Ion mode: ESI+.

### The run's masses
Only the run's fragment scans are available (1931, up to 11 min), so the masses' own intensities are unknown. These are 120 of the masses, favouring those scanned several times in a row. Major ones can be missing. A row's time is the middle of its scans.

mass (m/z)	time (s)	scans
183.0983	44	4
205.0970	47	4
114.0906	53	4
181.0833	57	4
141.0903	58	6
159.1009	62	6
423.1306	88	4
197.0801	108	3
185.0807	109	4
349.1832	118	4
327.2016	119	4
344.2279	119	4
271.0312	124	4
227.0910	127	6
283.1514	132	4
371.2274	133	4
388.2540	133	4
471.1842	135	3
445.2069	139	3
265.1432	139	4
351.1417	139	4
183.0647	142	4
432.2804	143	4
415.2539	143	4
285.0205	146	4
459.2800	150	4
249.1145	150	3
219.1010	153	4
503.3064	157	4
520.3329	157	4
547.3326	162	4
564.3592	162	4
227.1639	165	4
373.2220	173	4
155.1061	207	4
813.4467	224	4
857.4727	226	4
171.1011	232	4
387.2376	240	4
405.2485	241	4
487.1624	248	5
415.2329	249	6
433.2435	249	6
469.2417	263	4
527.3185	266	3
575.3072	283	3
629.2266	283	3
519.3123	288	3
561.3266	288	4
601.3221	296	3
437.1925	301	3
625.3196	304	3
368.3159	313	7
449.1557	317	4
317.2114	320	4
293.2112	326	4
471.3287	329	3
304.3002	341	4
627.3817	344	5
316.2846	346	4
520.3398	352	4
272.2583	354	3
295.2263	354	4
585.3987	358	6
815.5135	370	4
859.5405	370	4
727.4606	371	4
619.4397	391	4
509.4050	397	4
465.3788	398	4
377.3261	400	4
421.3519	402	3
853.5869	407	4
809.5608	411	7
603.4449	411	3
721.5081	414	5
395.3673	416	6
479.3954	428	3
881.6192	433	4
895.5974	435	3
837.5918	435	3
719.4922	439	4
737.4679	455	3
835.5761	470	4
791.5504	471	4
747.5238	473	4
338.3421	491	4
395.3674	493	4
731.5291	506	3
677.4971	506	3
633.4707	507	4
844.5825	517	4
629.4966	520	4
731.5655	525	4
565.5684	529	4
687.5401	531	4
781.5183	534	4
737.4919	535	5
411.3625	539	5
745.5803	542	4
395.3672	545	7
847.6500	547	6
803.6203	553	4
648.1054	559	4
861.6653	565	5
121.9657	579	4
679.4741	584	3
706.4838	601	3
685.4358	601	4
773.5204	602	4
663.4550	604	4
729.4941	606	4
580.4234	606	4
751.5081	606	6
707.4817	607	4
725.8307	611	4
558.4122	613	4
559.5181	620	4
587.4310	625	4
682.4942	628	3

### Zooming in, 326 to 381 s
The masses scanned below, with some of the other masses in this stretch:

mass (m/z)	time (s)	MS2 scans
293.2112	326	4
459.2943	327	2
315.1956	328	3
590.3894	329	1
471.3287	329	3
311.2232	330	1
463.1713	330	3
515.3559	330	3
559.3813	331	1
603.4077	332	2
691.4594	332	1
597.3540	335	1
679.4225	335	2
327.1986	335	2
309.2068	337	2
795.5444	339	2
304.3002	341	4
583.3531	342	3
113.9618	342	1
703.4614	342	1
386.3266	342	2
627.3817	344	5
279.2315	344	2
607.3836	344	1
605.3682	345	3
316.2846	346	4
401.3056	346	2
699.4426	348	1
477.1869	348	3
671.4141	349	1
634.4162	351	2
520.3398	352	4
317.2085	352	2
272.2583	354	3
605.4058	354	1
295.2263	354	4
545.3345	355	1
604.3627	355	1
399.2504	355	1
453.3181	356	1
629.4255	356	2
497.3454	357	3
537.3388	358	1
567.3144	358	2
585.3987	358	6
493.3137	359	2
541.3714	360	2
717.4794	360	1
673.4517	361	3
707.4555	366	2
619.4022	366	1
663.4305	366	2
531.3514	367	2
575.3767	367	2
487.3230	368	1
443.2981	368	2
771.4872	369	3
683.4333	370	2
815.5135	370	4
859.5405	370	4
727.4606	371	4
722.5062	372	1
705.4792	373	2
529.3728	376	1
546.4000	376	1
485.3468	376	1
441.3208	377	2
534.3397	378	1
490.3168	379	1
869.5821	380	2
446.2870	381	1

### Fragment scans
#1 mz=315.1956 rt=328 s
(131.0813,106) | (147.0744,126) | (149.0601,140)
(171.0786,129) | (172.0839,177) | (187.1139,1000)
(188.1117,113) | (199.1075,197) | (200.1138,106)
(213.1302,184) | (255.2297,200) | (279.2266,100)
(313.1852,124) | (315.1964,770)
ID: No formula scored well. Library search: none.

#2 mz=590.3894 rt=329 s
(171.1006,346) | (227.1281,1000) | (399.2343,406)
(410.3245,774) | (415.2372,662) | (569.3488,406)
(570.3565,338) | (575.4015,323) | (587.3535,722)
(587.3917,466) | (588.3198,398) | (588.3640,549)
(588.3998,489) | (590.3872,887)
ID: Best ion formula, uncertain: C30H56NO10+. Some main peaks are unassigned, so the spectrum may be mixed.

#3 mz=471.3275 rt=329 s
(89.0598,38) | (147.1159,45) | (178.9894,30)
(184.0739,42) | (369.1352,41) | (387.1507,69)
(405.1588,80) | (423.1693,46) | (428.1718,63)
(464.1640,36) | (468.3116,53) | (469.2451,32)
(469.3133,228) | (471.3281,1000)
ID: Small ions: 147.1159 C11H15+, 89.0598 C4H9O2+. No formula scored well. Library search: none.

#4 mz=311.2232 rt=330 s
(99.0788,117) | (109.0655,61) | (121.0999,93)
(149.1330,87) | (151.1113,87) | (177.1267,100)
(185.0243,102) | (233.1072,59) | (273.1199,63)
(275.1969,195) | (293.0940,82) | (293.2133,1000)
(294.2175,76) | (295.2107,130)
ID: Composition C18H31O4+; not identified further. This scan alone may not settle the call.

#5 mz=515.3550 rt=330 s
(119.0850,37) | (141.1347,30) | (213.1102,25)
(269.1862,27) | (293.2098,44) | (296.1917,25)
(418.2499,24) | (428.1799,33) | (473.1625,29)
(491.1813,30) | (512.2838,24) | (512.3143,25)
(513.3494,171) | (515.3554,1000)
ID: Best ion formula, uncertain: C28H51O8+. This scan alone may not settle the call.

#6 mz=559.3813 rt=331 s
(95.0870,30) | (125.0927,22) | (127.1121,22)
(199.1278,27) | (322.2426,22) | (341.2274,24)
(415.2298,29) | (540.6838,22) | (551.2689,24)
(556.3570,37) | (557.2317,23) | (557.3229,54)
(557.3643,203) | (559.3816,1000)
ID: Best ion formula, uncertain: C34H55O4S+.

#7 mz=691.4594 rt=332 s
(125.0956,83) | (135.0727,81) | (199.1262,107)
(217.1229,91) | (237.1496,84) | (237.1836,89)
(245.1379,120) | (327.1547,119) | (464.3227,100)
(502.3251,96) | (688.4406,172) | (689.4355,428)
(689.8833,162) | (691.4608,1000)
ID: Small ions: 125.0956 C8H13O+. No formula scored well. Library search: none.

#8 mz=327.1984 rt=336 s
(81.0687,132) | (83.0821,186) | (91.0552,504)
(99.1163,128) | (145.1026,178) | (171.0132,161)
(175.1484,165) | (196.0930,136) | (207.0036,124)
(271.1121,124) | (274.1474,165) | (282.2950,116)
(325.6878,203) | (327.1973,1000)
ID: Best ion formula, uncertain: C18H31O3S+. This scan alone may not settle the call.

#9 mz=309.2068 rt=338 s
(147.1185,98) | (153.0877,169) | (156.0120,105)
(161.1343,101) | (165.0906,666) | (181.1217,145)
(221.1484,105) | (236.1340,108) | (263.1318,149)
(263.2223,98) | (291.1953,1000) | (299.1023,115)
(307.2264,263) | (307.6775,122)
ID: Best ion formula, uncertain: C18H29O4+. (p = 0.83).
Fragment ions:
- 291.1953 = C18H27O3+ (loss of H2O)
- 181.1217 = C11H17O2+ (loss of C7H12O2)
- 165.0906 = C10H13O2+ (loss of C8H16O2)

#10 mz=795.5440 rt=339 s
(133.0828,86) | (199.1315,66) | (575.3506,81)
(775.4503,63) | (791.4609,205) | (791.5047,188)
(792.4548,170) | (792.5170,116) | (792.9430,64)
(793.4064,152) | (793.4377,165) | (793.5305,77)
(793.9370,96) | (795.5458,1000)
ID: Best ion formula, uncertain: C39H80NaO14+. Another ion of the same compound would help confirm this.

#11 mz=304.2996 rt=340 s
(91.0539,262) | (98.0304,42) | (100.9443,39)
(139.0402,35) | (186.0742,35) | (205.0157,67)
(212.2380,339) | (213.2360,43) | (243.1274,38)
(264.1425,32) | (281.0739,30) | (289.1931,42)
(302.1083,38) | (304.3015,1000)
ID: Mass differences fit C3H9NO2 to 213.2360. Small ions: 91.0539 C7H7+. No formula scored well. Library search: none.

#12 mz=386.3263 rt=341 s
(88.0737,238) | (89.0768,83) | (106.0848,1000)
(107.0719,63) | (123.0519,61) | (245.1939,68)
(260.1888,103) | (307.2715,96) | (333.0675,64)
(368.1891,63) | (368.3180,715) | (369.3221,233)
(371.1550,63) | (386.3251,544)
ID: Composition C22H44NO4+; not identified further. This scan alone may not settle the call.

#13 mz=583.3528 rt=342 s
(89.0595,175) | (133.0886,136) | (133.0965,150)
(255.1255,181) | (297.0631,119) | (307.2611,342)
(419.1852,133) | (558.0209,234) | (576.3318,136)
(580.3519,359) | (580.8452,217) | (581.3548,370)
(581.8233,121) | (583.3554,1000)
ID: Small ions: 133.0965 C5H13N2O2+, 89.0595 C4H9O2+. No formula scored well. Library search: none.

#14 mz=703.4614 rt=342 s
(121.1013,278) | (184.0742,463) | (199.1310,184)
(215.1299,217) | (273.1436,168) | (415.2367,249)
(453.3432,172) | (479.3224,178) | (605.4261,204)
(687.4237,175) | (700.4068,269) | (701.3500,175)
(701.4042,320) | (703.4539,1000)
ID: Small ions: 121.1013 C9H13+. No formula scored well. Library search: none.

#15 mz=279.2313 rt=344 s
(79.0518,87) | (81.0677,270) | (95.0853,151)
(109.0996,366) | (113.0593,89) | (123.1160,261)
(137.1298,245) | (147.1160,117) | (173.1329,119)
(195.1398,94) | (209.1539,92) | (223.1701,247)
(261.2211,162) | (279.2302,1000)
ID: Composition C18H31O2+; not identified further.

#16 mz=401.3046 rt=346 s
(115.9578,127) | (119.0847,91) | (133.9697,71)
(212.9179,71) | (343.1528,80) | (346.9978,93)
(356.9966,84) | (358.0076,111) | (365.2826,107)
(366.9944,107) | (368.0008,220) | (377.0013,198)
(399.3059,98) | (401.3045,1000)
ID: Best ion formula, uncertain: C26H41O3+.

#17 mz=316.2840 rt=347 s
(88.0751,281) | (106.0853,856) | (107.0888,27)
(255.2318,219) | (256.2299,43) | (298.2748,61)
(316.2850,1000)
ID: Likely N,N-bis(2-hydroxyethyl)tetradecanamide, CCCCCCCCCCCCCC(=O)N(CCO)CCO or a close isomer (C18H37NO3, [M+H]+). (p = 0.73). Class: Fatty Acyls.
Fragment ions:
- 316.2850 = precursor
- 255.2318 = C16H31O2+ (loss of C2H7NO)
- 106.0853 = C4H12NO2+
- 88.0751 = C4H10NO+

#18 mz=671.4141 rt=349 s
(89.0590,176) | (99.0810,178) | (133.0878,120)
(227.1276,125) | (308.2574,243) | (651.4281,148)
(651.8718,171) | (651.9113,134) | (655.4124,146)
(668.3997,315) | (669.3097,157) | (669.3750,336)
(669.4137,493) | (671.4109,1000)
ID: Best ion formula, uncertain: C37H60NaO9+. This scan alone may not settle the call.

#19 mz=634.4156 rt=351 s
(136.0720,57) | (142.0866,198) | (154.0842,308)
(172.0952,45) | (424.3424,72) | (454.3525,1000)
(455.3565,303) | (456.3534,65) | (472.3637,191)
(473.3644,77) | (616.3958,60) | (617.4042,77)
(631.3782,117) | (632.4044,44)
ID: Best ion formula, uncertain: C31H57N5NaO7+. Another ion of the same compound would help confirm this. (p = 0.53).
Fragment ions:
- 454.3525 = C26H48NO5+ (loss of C5H9N4NaO2)
- 424.3424 = C25H46NO4+
- 142.0866 = C7H12NO2+

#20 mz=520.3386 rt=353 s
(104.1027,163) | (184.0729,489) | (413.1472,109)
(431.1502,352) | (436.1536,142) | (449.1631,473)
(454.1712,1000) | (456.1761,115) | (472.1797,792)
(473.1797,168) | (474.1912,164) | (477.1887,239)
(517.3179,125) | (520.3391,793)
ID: Ion C26H51NO7P+, likely [M+H]+ of C26H50NO7P; structure open. Some main peaks are unassigned, so the spectrum may be mixed.

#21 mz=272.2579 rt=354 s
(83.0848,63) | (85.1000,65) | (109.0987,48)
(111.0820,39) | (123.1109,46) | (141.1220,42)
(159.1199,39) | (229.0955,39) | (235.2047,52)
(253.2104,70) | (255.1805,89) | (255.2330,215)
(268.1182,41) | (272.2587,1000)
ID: Composition C16H34NO2+; not identified further.

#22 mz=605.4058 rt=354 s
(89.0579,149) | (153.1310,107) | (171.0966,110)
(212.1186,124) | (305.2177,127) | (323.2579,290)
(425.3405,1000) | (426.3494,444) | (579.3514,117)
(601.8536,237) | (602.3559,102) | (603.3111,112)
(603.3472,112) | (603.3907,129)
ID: Best ion formula, uncertain: C35H57O8+. (p = 0.61).
Fragment ions:
- 426.3494 = C29H46O2+•
- 425.3405 = C29H45O2+ (loss of C6H12O6)
- 323.2579 = C20H35O3+
- 212.1186 = C15H16O+•

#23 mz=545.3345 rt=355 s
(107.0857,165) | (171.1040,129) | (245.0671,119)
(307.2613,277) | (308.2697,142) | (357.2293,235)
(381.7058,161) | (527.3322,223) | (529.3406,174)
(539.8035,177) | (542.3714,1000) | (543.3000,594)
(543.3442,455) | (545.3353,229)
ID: Small ions: 107.0857 C8H11+. No formula scored well. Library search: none.

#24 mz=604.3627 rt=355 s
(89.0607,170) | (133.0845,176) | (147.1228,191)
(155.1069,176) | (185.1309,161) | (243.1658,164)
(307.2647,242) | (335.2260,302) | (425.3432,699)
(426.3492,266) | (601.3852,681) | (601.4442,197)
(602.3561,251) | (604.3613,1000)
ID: Small ions: 147.1228 C5H15N4O+. No formula scored well. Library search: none.

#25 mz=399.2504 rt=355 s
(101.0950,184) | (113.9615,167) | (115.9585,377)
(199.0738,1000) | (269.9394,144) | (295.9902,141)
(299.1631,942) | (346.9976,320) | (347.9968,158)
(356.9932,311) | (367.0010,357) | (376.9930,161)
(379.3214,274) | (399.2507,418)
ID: Composition C18H40O7P+; not identified further. Some main peaks are unassigned, so the spectrum may be mixed.

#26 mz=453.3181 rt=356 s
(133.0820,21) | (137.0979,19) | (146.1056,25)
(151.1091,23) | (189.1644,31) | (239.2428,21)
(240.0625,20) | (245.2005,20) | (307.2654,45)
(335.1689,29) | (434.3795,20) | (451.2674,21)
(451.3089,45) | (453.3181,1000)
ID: Best ion formula, uncertain: C24H46NaO6+. This scan alone may not settle the call.

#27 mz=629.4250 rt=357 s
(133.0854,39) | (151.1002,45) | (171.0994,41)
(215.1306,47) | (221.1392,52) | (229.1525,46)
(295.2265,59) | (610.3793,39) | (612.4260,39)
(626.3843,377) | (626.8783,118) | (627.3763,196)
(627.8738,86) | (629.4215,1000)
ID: Small ions: 133.0854 C6H13O3+. No formula scored well. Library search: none.

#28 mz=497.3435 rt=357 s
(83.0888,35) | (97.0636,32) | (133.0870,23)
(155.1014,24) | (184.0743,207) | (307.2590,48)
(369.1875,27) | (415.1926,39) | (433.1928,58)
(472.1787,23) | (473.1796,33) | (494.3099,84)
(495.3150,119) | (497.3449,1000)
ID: Best ion formula, uncertain: C24H51NO7P+. The selected precursor is its M+1 isotope peak.

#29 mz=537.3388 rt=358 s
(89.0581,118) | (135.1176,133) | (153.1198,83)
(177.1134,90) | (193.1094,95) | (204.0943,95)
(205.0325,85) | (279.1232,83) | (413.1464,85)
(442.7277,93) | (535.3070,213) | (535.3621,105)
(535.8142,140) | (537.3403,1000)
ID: Best ion formula, uncertain: C30H49O8+. This scan alone may not settle the call.

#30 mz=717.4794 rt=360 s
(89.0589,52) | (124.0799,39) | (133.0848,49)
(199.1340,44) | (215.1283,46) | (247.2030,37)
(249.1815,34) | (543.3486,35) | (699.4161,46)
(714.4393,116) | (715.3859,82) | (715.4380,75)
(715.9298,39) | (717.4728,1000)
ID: Small ions: 89.0589 C4H9O2+. No formula scored well. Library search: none.

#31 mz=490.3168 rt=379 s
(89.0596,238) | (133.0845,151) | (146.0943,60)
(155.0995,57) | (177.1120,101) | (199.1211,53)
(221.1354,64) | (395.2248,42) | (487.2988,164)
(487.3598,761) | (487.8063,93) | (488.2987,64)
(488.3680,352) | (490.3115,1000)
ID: Small ions: 89.0596 C4H9O2+. No formula scored well. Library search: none.

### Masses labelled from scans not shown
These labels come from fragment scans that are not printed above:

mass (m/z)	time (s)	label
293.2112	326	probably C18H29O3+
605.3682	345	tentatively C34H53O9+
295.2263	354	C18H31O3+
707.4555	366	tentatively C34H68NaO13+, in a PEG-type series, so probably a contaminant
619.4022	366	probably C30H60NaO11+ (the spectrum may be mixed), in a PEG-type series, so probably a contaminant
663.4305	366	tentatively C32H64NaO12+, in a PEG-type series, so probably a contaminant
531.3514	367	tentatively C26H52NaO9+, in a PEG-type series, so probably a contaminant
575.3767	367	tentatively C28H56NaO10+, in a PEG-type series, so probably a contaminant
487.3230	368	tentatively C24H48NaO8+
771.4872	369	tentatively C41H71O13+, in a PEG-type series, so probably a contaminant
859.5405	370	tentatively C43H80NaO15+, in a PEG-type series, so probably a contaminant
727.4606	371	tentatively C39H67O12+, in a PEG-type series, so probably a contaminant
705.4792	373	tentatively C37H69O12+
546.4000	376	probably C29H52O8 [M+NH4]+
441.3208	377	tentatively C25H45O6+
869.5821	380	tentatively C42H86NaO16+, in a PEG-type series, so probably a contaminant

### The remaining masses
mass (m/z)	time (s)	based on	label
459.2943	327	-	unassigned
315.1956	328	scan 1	unassigned
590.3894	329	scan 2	tentatively C30H56NO10+ (the spectrum may be mixed)
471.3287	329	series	probably an ethoxylated polymer, one of a series with steps of C2H4O
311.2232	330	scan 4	probably C18H31O4+
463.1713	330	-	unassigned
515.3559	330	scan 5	tentatively C28H51O8+, in a PEG-type series, so probably a contaminant
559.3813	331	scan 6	tentatively C34H55O4S+, in a PEG-type series, so probably a contaminant
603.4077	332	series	probably an ethoxylated polymer, one of a series with steps of C2H4O
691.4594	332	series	probably an ethoxylated polymer, one of a series with steps of C2H4O
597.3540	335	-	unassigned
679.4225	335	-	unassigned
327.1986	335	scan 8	tentatively C18H31O3S+
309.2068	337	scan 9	tentatively C18H29O4+
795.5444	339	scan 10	tentatively C39H80NaO14+
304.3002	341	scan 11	unassigned
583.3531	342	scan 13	unassigned
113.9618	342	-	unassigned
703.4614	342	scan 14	unassigned
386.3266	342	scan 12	probably C22H44NO4+
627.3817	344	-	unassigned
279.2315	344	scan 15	probably C18H31O2+
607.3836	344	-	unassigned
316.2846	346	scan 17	likely N,N-bis(2-hydroxyethyl)tetradecanamide or an isomer, C18H37NO3 [M+H]+, usually a lab contaminant
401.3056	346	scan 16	tentatively C26H41O3+
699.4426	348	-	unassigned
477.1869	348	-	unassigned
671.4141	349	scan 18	tentatively C37H60NaO9+
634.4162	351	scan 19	tentatively C31H57N5NaO7+
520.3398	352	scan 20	probably C26H50NO7P [M+H]+ (the spectrum may be mixed)
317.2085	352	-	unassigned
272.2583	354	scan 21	probably C16H34NO2+
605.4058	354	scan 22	tentatively C35H57O8+
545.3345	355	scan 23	unassigned
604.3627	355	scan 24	unassigned
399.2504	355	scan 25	probably C18H40O7P+ (the spectrum may be mixed)
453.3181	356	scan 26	tentatively C24H46NaO6+, in a PEG-type series, so probably a contaminant
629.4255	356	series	probably an ethoxylated polymer, one of a series with steps of C2H4O
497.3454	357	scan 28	perhaps an isotope peak of C24H51NO7P+, in a PEG-type series, so probably a contaminant
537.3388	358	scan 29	tentatively C30H49O8+
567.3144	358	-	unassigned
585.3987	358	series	probably an ethoxylated polymer, one of a series with steps of C2H4O
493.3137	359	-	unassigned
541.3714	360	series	probably an ethoxylated polymer, one of a series with steps of C2H4O
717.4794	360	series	probably an ethoxylated polymer, one of a series with steps of C2H4O
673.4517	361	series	probably an ethoxylated polymer, one of a series with steps of C2H4O
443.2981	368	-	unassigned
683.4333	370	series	probably an ethoxylated polymer, one of a series with steps of C2H4O
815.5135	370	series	probably an ethoxylated polymer, one of a series with steps of C2H4O
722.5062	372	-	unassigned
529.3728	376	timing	probably [M+H]+ of the molecule that gives 546.4000 (C29H52O8)
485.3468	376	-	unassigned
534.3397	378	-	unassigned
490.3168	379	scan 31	unassigned
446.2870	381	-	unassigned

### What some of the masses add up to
- At 376 s, 2 masses probably come from one molecule, C29H52O8: 546.4000 [M+NH4]+ and 529.3728 [M+H]+.